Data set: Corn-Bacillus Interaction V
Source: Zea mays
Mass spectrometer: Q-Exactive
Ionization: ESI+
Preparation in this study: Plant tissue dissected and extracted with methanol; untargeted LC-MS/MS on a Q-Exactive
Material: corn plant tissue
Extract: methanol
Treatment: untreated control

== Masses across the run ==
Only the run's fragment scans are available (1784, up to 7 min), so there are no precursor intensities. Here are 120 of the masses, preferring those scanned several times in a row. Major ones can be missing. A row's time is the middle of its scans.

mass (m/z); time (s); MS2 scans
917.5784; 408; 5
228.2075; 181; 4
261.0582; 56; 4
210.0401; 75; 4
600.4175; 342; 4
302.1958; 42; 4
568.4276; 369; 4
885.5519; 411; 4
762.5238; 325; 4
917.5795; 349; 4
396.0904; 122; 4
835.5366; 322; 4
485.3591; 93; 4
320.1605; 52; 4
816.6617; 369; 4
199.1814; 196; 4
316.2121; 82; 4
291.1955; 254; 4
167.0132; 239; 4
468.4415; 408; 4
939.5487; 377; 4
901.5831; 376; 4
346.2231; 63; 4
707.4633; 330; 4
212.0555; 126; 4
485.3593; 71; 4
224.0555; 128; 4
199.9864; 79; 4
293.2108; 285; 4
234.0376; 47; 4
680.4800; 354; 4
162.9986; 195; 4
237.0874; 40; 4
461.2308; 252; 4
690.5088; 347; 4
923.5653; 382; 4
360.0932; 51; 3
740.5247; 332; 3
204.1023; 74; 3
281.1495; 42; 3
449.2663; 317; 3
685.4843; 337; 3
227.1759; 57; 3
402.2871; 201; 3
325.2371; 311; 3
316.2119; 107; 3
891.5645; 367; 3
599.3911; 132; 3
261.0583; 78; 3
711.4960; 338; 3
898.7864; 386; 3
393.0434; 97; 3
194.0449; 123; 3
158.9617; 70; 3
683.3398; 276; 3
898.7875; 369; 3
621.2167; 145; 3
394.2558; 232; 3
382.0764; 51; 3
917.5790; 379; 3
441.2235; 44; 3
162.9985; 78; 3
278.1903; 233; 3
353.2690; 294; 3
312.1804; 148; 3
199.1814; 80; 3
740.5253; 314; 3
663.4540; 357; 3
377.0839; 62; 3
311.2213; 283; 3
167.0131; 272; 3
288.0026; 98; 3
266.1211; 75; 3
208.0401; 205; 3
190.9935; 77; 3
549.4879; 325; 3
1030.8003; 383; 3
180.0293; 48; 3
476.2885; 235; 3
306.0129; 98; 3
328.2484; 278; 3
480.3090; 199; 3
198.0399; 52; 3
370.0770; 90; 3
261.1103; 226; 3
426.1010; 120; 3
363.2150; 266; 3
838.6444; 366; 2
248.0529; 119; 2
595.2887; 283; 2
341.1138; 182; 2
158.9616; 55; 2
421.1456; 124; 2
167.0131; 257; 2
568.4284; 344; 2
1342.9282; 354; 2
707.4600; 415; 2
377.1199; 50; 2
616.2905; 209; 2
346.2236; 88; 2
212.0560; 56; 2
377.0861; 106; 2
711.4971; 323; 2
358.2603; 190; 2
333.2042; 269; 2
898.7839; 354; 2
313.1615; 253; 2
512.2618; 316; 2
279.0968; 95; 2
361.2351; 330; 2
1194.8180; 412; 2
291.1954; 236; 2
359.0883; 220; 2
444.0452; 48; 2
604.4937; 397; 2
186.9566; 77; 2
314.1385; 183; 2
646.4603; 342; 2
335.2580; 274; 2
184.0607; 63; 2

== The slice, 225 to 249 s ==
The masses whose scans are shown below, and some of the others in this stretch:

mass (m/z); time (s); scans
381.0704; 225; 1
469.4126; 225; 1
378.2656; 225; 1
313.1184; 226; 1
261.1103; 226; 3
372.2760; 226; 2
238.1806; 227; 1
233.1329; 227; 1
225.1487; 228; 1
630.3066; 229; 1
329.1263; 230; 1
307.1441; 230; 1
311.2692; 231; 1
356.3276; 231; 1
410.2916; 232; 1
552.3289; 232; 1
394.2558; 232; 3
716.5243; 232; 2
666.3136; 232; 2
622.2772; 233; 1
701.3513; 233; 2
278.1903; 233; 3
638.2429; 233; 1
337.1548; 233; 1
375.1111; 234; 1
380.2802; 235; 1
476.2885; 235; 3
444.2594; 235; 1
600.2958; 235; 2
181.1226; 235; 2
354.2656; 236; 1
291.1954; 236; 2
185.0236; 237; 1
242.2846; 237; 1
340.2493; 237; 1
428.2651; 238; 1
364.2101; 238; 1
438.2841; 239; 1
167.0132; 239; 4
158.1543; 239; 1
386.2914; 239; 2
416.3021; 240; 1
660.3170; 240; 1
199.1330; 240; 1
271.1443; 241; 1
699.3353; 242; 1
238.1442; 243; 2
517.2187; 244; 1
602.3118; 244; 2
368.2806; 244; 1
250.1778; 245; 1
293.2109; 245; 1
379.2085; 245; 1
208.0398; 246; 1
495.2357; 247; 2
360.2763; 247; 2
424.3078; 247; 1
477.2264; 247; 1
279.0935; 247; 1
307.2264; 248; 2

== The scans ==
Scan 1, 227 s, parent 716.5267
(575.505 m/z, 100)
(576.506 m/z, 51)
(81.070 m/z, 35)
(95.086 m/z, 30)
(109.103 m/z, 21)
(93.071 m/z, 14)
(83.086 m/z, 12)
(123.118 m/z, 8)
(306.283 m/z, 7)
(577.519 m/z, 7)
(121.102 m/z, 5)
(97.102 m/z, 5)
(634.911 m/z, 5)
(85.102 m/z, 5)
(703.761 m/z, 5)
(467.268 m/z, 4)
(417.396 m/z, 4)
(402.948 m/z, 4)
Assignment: Fragments are those of a phosphatidylethanolamine. Mass fits PE 34:2, C39H74NO8P, as [M+H]+.
Annotated peaks:
  577.519 C37H69O4+
  575.505 C37H67O4+
  123.118 C9H15+
  121.102 C9H13+
  97.102 C7H13+
  95.086 C7H11+
  85.102 C6H13+
  83.086 C6H11+
  81.070 C6H9+

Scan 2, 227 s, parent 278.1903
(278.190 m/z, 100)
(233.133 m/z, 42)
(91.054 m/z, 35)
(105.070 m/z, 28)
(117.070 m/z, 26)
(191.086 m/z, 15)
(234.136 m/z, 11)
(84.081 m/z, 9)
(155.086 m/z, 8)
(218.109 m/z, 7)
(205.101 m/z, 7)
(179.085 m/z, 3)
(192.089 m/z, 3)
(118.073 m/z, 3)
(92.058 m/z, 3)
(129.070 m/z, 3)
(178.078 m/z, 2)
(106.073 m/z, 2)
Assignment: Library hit: Amitriptyline; C20H23N; [M+H]+; CN(C)CCC=C1c2ccccc2CCc2ccccc21. Stereochemistry is not determined.
Annotated peaks:
  278.190 precursor
  233.133 C18H17+ (loss of C2H7N)
  218.109 C17H14+•
  205.101 C16H13+ (loss of C4H11N)
  191.086 C15H11+ (loss of C5H13N)
  179.085 C14H11+ (loss of C6H13N)
  155.086 C12H11+
  129.070 C10H9+
  117.070 C9H9+
  105.070 C8H9+
  91.054 C7H7+ benzyl/tropylium
  84.081 C5H10N+

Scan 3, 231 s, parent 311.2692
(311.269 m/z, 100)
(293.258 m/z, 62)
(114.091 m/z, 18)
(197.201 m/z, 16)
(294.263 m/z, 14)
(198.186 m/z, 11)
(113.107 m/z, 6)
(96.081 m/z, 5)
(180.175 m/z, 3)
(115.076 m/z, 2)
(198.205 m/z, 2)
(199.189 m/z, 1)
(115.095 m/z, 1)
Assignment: The ion is C18H35N2O2+.
Annotated peaks:
  311.269 precursor
  293.258 C18H33N2O+ (loss of H2O)
  198.186 C12H24NO+
  197.201 C12H25N2+
  180.175 C12H22N+
  114.091 C6H12NO+
  113.107 C6H13N2+
  96.081 C6H10N+

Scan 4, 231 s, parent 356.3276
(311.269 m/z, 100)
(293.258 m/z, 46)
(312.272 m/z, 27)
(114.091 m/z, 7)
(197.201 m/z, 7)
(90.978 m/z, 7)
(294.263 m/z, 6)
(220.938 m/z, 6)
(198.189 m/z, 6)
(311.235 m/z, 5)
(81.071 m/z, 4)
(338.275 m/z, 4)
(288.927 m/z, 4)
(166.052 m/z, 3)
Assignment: Mass differences fit C2H7N to 311.269. Tentative formulas, best first: C20H42N3O2+, score 0.29. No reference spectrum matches.

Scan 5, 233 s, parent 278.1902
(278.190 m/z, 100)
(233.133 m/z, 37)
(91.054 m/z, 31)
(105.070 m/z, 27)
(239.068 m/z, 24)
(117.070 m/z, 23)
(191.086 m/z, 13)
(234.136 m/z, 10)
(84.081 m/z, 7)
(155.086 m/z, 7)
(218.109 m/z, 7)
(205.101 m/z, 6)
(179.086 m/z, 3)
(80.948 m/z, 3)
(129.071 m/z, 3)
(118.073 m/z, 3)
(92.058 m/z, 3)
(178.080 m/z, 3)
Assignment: The ion is C20H24N+.
Annotated peaks:
  278.190 precursor
  233.133 C18H17+ (loss of C2H7N)
  218.109 C17H14+•
  205.101 C16H13+ (loss of C4H11N)
  191.086 C15H11+ (loss of C5H13N)
  179.086 C14H11+ (loss of C6H13N)
  155.086 C12H11+
  117.070 C9H9+
  105.070 C8H9+
  91.054 C7H7+
  84.081 C5H10N+

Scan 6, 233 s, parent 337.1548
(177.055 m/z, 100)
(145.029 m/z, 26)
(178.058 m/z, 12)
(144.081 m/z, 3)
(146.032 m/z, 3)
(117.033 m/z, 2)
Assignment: [M+H]+ of C20H20N2O3, probably COc1cc(C=CC(=O)NCCc2c[nH]c3ccccc23)ccc1O.
Annotated peaks:
  177.055 C10H9O3+ feruloyl acylium
  145.029 C9H5O2+
Structure candidates for C20H20N2O3 [M+H]+, most likely first:
  COc1cc(C=CC(=O)NCCc2c[nH]c3ccccc23)ccc1O: 76%
  something else: 24%

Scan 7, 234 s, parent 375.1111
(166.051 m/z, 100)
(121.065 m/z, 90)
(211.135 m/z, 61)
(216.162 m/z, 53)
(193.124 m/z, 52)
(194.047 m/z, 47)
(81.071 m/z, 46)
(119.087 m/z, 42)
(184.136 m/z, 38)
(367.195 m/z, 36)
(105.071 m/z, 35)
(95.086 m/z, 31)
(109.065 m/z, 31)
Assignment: Comes out with scan 6, and the two masses fit one molecule, C20H20N2O3, as [M+H]+ there and [M+K]+ here. Tentatively COc1cc(C=CC(=O)NCCc2c[nH]c3ccccc23)ccc1O (C20H20N2O3, [M+K]+). This ion alone may not settle the call.
Annotated peaks:
  211.135 C15H17N+•
  121.065 C8H9O+
  109.065 C7H9O+
  105.071 C8H9+
  95.086 C7H11+
  81.071 C6H9+

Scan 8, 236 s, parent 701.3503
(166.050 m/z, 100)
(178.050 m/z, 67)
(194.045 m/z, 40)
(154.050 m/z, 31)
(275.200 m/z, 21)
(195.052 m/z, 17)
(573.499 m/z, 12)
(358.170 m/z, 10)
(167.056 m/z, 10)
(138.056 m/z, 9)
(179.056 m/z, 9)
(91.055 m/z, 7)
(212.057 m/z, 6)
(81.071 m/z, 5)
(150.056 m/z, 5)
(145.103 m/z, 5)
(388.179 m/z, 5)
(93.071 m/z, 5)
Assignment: Tentative formulas, best first: C40H47F2N4O5+, score 0.52. Top candidate: [M+H]+ of C40H46F2N4O5. Assuming C40H47F2N4O5+: peaks explained: 358.170 C23H21FN3+, 275.200 C18H27O2+, 212.057 C9H10NO5+, 178.050 C9H8NO3+, 166.050 C8H8NO3+, 154.050 C7H8NO3+, 150.056 C5H9FNO3+, 145.103 C8H14FO+, 138.056 C4H9FNO3+, 81.071 C6H9+. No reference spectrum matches.

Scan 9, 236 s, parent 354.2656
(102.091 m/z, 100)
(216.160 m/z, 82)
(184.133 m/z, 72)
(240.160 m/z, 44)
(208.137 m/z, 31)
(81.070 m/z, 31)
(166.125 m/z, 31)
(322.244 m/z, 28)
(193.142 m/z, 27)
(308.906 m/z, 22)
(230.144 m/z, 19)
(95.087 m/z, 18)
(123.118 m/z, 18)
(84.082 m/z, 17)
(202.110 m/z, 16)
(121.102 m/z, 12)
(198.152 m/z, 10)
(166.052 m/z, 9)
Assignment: Small ions: 121.102 C9H13+, 95.087 C7H11+, 84.082 C5H10N+, 81.070 C6H9+. Tentative formulas, best first: C20H36NO4+, score 0.45. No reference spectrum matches.

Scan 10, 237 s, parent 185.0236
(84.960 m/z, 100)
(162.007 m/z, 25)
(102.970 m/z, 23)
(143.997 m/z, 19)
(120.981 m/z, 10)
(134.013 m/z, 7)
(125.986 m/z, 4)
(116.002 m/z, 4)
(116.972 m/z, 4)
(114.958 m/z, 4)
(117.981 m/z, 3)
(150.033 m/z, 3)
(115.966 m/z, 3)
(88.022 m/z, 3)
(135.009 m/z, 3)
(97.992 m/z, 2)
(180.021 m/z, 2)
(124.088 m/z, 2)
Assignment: Reads as calcium adduct ion (CaC5H9N2O3+).

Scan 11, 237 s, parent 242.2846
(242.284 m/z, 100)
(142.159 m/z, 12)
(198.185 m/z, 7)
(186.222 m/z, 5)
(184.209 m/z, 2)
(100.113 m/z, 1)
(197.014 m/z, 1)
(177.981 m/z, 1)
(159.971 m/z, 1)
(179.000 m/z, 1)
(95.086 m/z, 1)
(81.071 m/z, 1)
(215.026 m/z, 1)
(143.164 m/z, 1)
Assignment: The ion is C16H36N+. Likely class: Organonitrogen compounds.
Annotated peaks:
  242.284 precursor
  186.222 C12H28N+ (loss of C4H8)
  142.159 C9H20N+
  100.113 C6H14N+

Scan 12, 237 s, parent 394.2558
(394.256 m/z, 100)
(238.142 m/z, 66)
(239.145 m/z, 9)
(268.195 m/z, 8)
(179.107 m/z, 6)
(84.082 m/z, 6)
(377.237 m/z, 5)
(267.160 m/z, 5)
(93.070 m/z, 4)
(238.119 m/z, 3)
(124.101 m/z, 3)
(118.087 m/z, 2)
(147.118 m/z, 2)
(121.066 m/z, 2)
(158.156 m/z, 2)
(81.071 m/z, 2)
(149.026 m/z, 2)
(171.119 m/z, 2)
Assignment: Ion formula probably C20H37NNaO5+.
Annotated peaks:
  394.256 precursor
  267.160 C15H23O4+
  238.142 C11H21NNaO3+
  179.107 C11H15O2+
  93.070 C7H9+
  84.082 C5H10N+

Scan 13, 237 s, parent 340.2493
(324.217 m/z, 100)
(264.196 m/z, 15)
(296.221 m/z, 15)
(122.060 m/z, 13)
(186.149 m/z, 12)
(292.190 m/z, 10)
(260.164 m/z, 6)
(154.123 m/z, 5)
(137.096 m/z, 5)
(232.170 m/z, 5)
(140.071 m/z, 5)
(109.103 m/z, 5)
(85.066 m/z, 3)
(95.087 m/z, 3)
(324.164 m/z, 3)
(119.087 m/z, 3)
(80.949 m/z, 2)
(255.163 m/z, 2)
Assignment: Ion formula probably C19H34NO4+. A better scan would help confirm this.
Annotated peaks:
  324.217 C18H30NO4+ (loss of CH4)
  296.221 C17H30NO3+ (loss of C2H4O)
  292.190 C17H26NO3+
  264.196 C16H26NO2+ (loss of C3H8O2)
  260.164 C16H22NO2+
  186.149 C10H20NO2+
  154.123 C9H16NO+
  140.071 C7H10NO2+
  137.096 C9H13O+
  122.060 C7H8NO+

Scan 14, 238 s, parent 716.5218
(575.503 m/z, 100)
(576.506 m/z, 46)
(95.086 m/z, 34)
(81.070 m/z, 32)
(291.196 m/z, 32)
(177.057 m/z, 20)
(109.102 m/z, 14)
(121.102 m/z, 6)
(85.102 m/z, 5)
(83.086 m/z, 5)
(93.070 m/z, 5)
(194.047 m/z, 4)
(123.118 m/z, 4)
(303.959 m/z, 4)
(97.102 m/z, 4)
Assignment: Fragments are those of a phosphatidylethanolamine. Mass fits PE 34:2, C39H74NO8P, as [M+H]+. Only the total of carbons and double bonds is known.
Annotated peaks:
  575.503 C37H67O4+
  291.196 C18H27O3+
  177.057 C13H7N+•
  121.102 C9H13+
  95.086 C7H11+
  93.070 C7H9+
  85.102 C6H13+
  83.086 C6H11+
  81.070 C6H9+

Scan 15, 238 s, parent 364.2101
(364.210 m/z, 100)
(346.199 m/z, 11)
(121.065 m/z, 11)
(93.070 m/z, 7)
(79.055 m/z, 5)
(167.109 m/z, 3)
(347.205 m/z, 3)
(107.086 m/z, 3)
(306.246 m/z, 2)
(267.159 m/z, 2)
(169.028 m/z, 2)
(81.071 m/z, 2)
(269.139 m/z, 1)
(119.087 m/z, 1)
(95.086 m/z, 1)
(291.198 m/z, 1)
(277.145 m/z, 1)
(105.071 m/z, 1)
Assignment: Mass differences fit H2O to 346.199. Small ions: 107.086 C8H11+, 105.071 C8H9+, 95.086 C7H11+, 93.070 C7H9+, 81.071 C6H9+, 79.055 C6H7+. Tentative formulas, best first: C18H31NNaO5+, score 0.30. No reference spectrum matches.

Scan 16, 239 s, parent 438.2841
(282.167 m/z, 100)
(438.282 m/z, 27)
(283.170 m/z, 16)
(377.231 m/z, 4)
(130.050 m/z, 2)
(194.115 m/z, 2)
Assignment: C22H41NNaO6+; most likely C22H41NO6 as [M+Na]+. No structure assigned. This ion alone may not settle the call.
Annotated peaks:
  438.282 precursor
  377.231 C20H34NaO5+ (loss of C2H7NO)
  282.167 C13H25NNaO4+

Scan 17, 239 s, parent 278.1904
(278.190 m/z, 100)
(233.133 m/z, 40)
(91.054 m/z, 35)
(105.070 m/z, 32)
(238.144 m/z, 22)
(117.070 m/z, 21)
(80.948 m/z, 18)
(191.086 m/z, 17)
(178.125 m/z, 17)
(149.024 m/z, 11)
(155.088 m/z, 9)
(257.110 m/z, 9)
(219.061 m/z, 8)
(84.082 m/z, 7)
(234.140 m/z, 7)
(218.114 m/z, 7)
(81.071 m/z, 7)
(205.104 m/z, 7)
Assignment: The ion is C20H24N+. Likely class: Dibenzocycloheptenes.
Annotated peaks:
  278.190 precursor
  234.140 C18H18+•
  233.133 C18H17+ (loss of C2H7N)
  191.086 C15H11+ (loss of C5H13N)
  117.070 C9H9+
  105.070 C8H9+
  91.054 C7H7+
  84.082 C5H10N+
  81.071 C6H9+

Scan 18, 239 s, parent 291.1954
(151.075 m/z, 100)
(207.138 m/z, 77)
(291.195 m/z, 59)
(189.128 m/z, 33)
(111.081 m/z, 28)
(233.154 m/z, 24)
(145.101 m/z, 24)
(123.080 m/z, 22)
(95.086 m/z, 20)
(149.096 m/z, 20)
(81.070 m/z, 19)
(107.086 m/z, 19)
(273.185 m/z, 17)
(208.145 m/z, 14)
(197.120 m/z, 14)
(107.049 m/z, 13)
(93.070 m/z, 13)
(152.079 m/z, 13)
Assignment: The ion is C18H27O3+.
Annotated peaks:
  291.195 precursor
  273.185 C18H25O2+ (loss of H2O)
  233.154 C15H21O2+ (loss of C3H6O)
  208.145 C13H20O2+•
  207.138 C13H19O2+ (loss of C5H8O)
  189.128 C13H17O+
  151.075 C9H11O2+
  149.096 C10H13O+
  145.101 C11H13+
  123.080 C8H11O+
  111.081 C7H11O+
  107.086 C8H11+
  107.049 C7H7O+
  95.086 C7H11+
  93.070 C7H9+
  81.070 C6H9+

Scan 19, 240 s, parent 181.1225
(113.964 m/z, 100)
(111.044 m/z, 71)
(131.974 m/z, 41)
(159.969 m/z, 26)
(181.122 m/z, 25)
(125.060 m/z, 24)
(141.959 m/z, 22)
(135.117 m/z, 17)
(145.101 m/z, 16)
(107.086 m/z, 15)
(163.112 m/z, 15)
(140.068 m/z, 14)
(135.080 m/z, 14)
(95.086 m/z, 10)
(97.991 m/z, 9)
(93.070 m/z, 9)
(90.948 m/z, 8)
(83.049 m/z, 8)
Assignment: C11H17O2+; most likely C11H16O2 as [M+H]+. No structure assigned. Some main peaks are unassigned, so the spectrum may be mixed.

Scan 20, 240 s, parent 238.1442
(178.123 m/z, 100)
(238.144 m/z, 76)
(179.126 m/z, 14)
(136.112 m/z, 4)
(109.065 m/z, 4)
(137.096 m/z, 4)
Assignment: C13H20NO3+; most likely C13H19NO3 as [M+H]+. No structure assigned.
Annotated peaks:
  238.144 precursor
  178.123 C11H16NO+ (loss of C2H4O2)
  136.112 C9H14N+
  109.065 C7H9O+

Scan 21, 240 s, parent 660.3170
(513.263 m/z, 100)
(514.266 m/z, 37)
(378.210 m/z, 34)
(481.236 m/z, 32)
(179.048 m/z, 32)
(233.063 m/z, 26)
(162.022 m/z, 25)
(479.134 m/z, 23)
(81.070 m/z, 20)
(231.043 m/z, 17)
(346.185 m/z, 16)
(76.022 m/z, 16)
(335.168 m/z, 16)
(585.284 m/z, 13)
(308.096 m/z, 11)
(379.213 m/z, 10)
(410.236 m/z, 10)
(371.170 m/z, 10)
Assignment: Mass differences fit C2H5NO2 to 585.284. Small ions: 81.070 C6H9+. No formula scored well. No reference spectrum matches.

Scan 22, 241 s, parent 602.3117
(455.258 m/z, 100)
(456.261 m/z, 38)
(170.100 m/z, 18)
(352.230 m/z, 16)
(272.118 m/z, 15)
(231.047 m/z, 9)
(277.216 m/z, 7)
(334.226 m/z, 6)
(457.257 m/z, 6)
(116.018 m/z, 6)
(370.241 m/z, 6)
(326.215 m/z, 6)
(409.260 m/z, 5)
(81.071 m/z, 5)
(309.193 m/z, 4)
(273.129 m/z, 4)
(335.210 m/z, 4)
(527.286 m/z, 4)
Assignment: Ion formula probably C28H48N3O9S+. This ion alone may not settle the call.
Annotated peaks:
  455.258 C23H39N2O5S+
  370.241 C20H36NO3S+
  352.230 C20H34NO2S+
  326.215 C18H32NO2S+
  277.216 C18H29O2+
  272.118 C18H14N3+
  170.100 C9H16NS+
  81.071 C6H9+

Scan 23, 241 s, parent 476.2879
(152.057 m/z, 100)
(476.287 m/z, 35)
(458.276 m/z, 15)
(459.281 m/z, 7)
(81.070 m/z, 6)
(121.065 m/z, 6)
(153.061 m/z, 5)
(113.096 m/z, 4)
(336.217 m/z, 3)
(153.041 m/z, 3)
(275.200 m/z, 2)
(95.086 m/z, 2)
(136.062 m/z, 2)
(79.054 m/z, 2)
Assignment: Mass differences fit H2O to 458.276. Small ions: 81.070 C6H9+. No formula scored well. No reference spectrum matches.

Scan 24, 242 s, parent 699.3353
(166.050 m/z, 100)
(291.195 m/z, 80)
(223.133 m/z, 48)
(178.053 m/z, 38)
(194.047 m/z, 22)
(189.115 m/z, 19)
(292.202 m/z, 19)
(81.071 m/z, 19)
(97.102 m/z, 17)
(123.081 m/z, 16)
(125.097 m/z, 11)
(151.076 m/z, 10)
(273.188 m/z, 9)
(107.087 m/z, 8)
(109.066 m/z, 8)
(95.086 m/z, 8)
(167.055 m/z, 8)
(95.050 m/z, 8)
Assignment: Small ions: 151.076 C9H11O2+, 123.081 C8H11O+, 109.066 C7H9O+, 107.087 C8H11+, 97.102 C7H13+, 95.086 C7H11+, 95.050 C6H7O+, 81.071 C6H9+. No formula scored well. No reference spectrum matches.

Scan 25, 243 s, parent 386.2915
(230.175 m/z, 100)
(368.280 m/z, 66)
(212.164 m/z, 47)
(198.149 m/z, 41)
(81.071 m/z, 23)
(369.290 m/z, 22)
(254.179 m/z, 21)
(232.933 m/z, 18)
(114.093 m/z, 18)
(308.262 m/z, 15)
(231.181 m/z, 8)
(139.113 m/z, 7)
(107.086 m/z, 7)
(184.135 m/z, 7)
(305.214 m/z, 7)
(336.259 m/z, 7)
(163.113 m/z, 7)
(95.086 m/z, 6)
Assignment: Ion formula probably C21H40NO5+.
Annotated peaks:
  368.280 C21H38NO4+ (loss of H2O)
  230.175 C12H24NO3+
  212.164 C12H22NO2+
  198.149 C11H20NO2+
  107.086 C8H11+
  95.086 C7H11+
  81.071 C6H9+

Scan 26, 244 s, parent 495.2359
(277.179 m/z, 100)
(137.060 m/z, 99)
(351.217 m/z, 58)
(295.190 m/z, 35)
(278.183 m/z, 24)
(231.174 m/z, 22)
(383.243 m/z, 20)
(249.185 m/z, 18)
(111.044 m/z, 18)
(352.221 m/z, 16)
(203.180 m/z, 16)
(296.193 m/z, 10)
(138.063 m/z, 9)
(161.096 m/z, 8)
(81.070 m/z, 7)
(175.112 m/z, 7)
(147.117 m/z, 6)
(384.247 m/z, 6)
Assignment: Small ions: 147.117 C11H15+, 81.070 C6H9+. No formula scored well. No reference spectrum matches.

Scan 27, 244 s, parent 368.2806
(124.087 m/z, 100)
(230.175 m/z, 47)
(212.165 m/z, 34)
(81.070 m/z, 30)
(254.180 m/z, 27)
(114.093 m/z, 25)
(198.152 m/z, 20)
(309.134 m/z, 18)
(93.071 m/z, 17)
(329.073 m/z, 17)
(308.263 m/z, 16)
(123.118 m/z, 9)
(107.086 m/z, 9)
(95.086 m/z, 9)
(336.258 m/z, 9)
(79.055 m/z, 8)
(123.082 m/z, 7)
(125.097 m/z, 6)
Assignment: Ion formula probably C21H38NO4+. This ion alone may not settle the call.

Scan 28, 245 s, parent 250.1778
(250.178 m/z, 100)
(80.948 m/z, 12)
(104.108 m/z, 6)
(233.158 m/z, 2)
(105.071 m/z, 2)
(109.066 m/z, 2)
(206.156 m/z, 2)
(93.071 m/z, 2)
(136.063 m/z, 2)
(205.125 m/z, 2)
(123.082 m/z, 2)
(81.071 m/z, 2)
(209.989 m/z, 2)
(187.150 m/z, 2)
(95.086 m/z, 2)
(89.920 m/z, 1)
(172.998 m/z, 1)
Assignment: The ion is C13H25NNaO2+. This ion alone may not settle the call.

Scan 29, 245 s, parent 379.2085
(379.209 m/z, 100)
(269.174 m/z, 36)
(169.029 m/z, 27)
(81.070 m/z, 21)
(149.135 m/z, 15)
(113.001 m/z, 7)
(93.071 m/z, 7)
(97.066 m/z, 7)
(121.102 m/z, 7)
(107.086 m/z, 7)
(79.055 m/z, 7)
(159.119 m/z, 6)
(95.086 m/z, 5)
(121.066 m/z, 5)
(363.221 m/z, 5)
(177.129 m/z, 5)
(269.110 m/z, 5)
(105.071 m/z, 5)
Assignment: Ion formula probably C19H32NaO6+. This ion alone may not settle the call.
Annotated peaks:
  379.209 precursor
  269.174 C15H25O4+
  121.102 C9H13+
  107.086 C8H11+
  105.071 C8H9+
  97.066 C6H9O+
  95.086 C7H11+
  93.071 C7H9+
  81.070 C6H9+
  79.055 C6H7+

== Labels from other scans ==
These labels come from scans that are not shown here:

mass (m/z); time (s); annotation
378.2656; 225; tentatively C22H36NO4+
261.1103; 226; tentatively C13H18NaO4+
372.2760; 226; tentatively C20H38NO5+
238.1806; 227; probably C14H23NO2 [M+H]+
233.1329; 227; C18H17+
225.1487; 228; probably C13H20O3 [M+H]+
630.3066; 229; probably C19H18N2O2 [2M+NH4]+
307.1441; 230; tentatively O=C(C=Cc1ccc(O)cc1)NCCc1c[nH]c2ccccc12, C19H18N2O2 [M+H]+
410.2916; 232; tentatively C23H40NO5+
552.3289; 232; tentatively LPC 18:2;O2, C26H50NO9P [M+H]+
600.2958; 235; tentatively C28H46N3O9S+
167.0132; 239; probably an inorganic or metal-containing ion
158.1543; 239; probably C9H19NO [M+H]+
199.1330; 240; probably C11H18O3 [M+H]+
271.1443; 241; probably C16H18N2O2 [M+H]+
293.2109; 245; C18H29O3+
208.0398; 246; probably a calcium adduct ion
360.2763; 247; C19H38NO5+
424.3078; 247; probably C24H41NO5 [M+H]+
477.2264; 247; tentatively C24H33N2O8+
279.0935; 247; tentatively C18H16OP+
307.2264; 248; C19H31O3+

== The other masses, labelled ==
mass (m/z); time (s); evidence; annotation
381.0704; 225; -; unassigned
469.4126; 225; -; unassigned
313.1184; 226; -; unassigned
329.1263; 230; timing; probably [M+Na]+ of the molecule that gives 307.1441 (tentatively O=C(C=Cc1ccc(O)cc1)NCCc1c[nH]c2ccccc12)
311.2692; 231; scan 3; C18H35N2O2+
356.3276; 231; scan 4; unassigned
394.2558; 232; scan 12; tentatively C20H37NNaO5+
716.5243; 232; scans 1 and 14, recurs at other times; PE 34:2, C39H74NO8P [M+H]+ (perhaps background, or a peak's tail)
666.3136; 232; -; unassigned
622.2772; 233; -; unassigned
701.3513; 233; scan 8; unassigned
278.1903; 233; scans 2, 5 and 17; putatively Amitriptyline, C20H23N [M+H]+
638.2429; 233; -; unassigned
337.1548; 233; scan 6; likely COc1cc(C=CC(=O)NCCc2c[nH]c3ccccc23)ccc1O, C20H20N2O3 [M+H]+
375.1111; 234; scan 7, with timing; probably [M+K]+ of the molecule that gives 337.1548 (likely COc1cc(C=CC(=O)NCCc2c[nH]c3ccccc23)ccc1O)
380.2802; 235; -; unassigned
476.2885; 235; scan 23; unassigned
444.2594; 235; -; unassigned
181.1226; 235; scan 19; probably C11H16O2 [M+H]+ (the spectrum may be mixed)
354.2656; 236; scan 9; unassigned
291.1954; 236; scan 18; C18H27O3+
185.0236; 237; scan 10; probably a calcium adduct ion
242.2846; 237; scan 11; C16H36N+
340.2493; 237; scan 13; tentatively C19H34NO4+
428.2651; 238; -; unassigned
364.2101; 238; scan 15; unassigned
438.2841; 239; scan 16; probably C22H41NO6 [M+Na]+
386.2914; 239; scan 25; tentatively C21H40NO5+
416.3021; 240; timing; probably [M+H]+ of the molecule that gives 438.2841 (C22H41NO6)
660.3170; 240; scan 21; unassigned
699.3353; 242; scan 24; unassigned
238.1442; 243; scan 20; probably C13H19NO3 [M+H]+
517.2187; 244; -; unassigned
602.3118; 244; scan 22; tentatively C28H48N3O9S+
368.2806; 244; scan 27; tentatively C21H38NO4+
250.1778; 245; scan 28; probably C13H25NNaO2+
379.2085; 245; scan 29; tentatively C19H32NaO6+
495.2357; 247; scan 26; unassigned

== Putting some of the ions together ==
- At 230 s, 2 masses probably come from one molecule, tentatively O=C(C=Cc1ccc(O)cc1)NCCc1c[nH]c2ccccc12 (C19H18N2O2): 307.1441 [M+H]+ and 329.1263 [M+Na]+.
- At 233 s, 2 masses probably come from one molecule, likely COc1cc(C=CC(=O)NCCc2c[nH]c3ccccc23)ccc1O (C20H20N2O3): 337.1548 [M+H]+ and 375.1111 [M+K]+.
- At 239 s, 2 masses probably come from one molecule, C22H41NO6: 438.2841 [M+Na]+ and 416.3021 [M+H]+.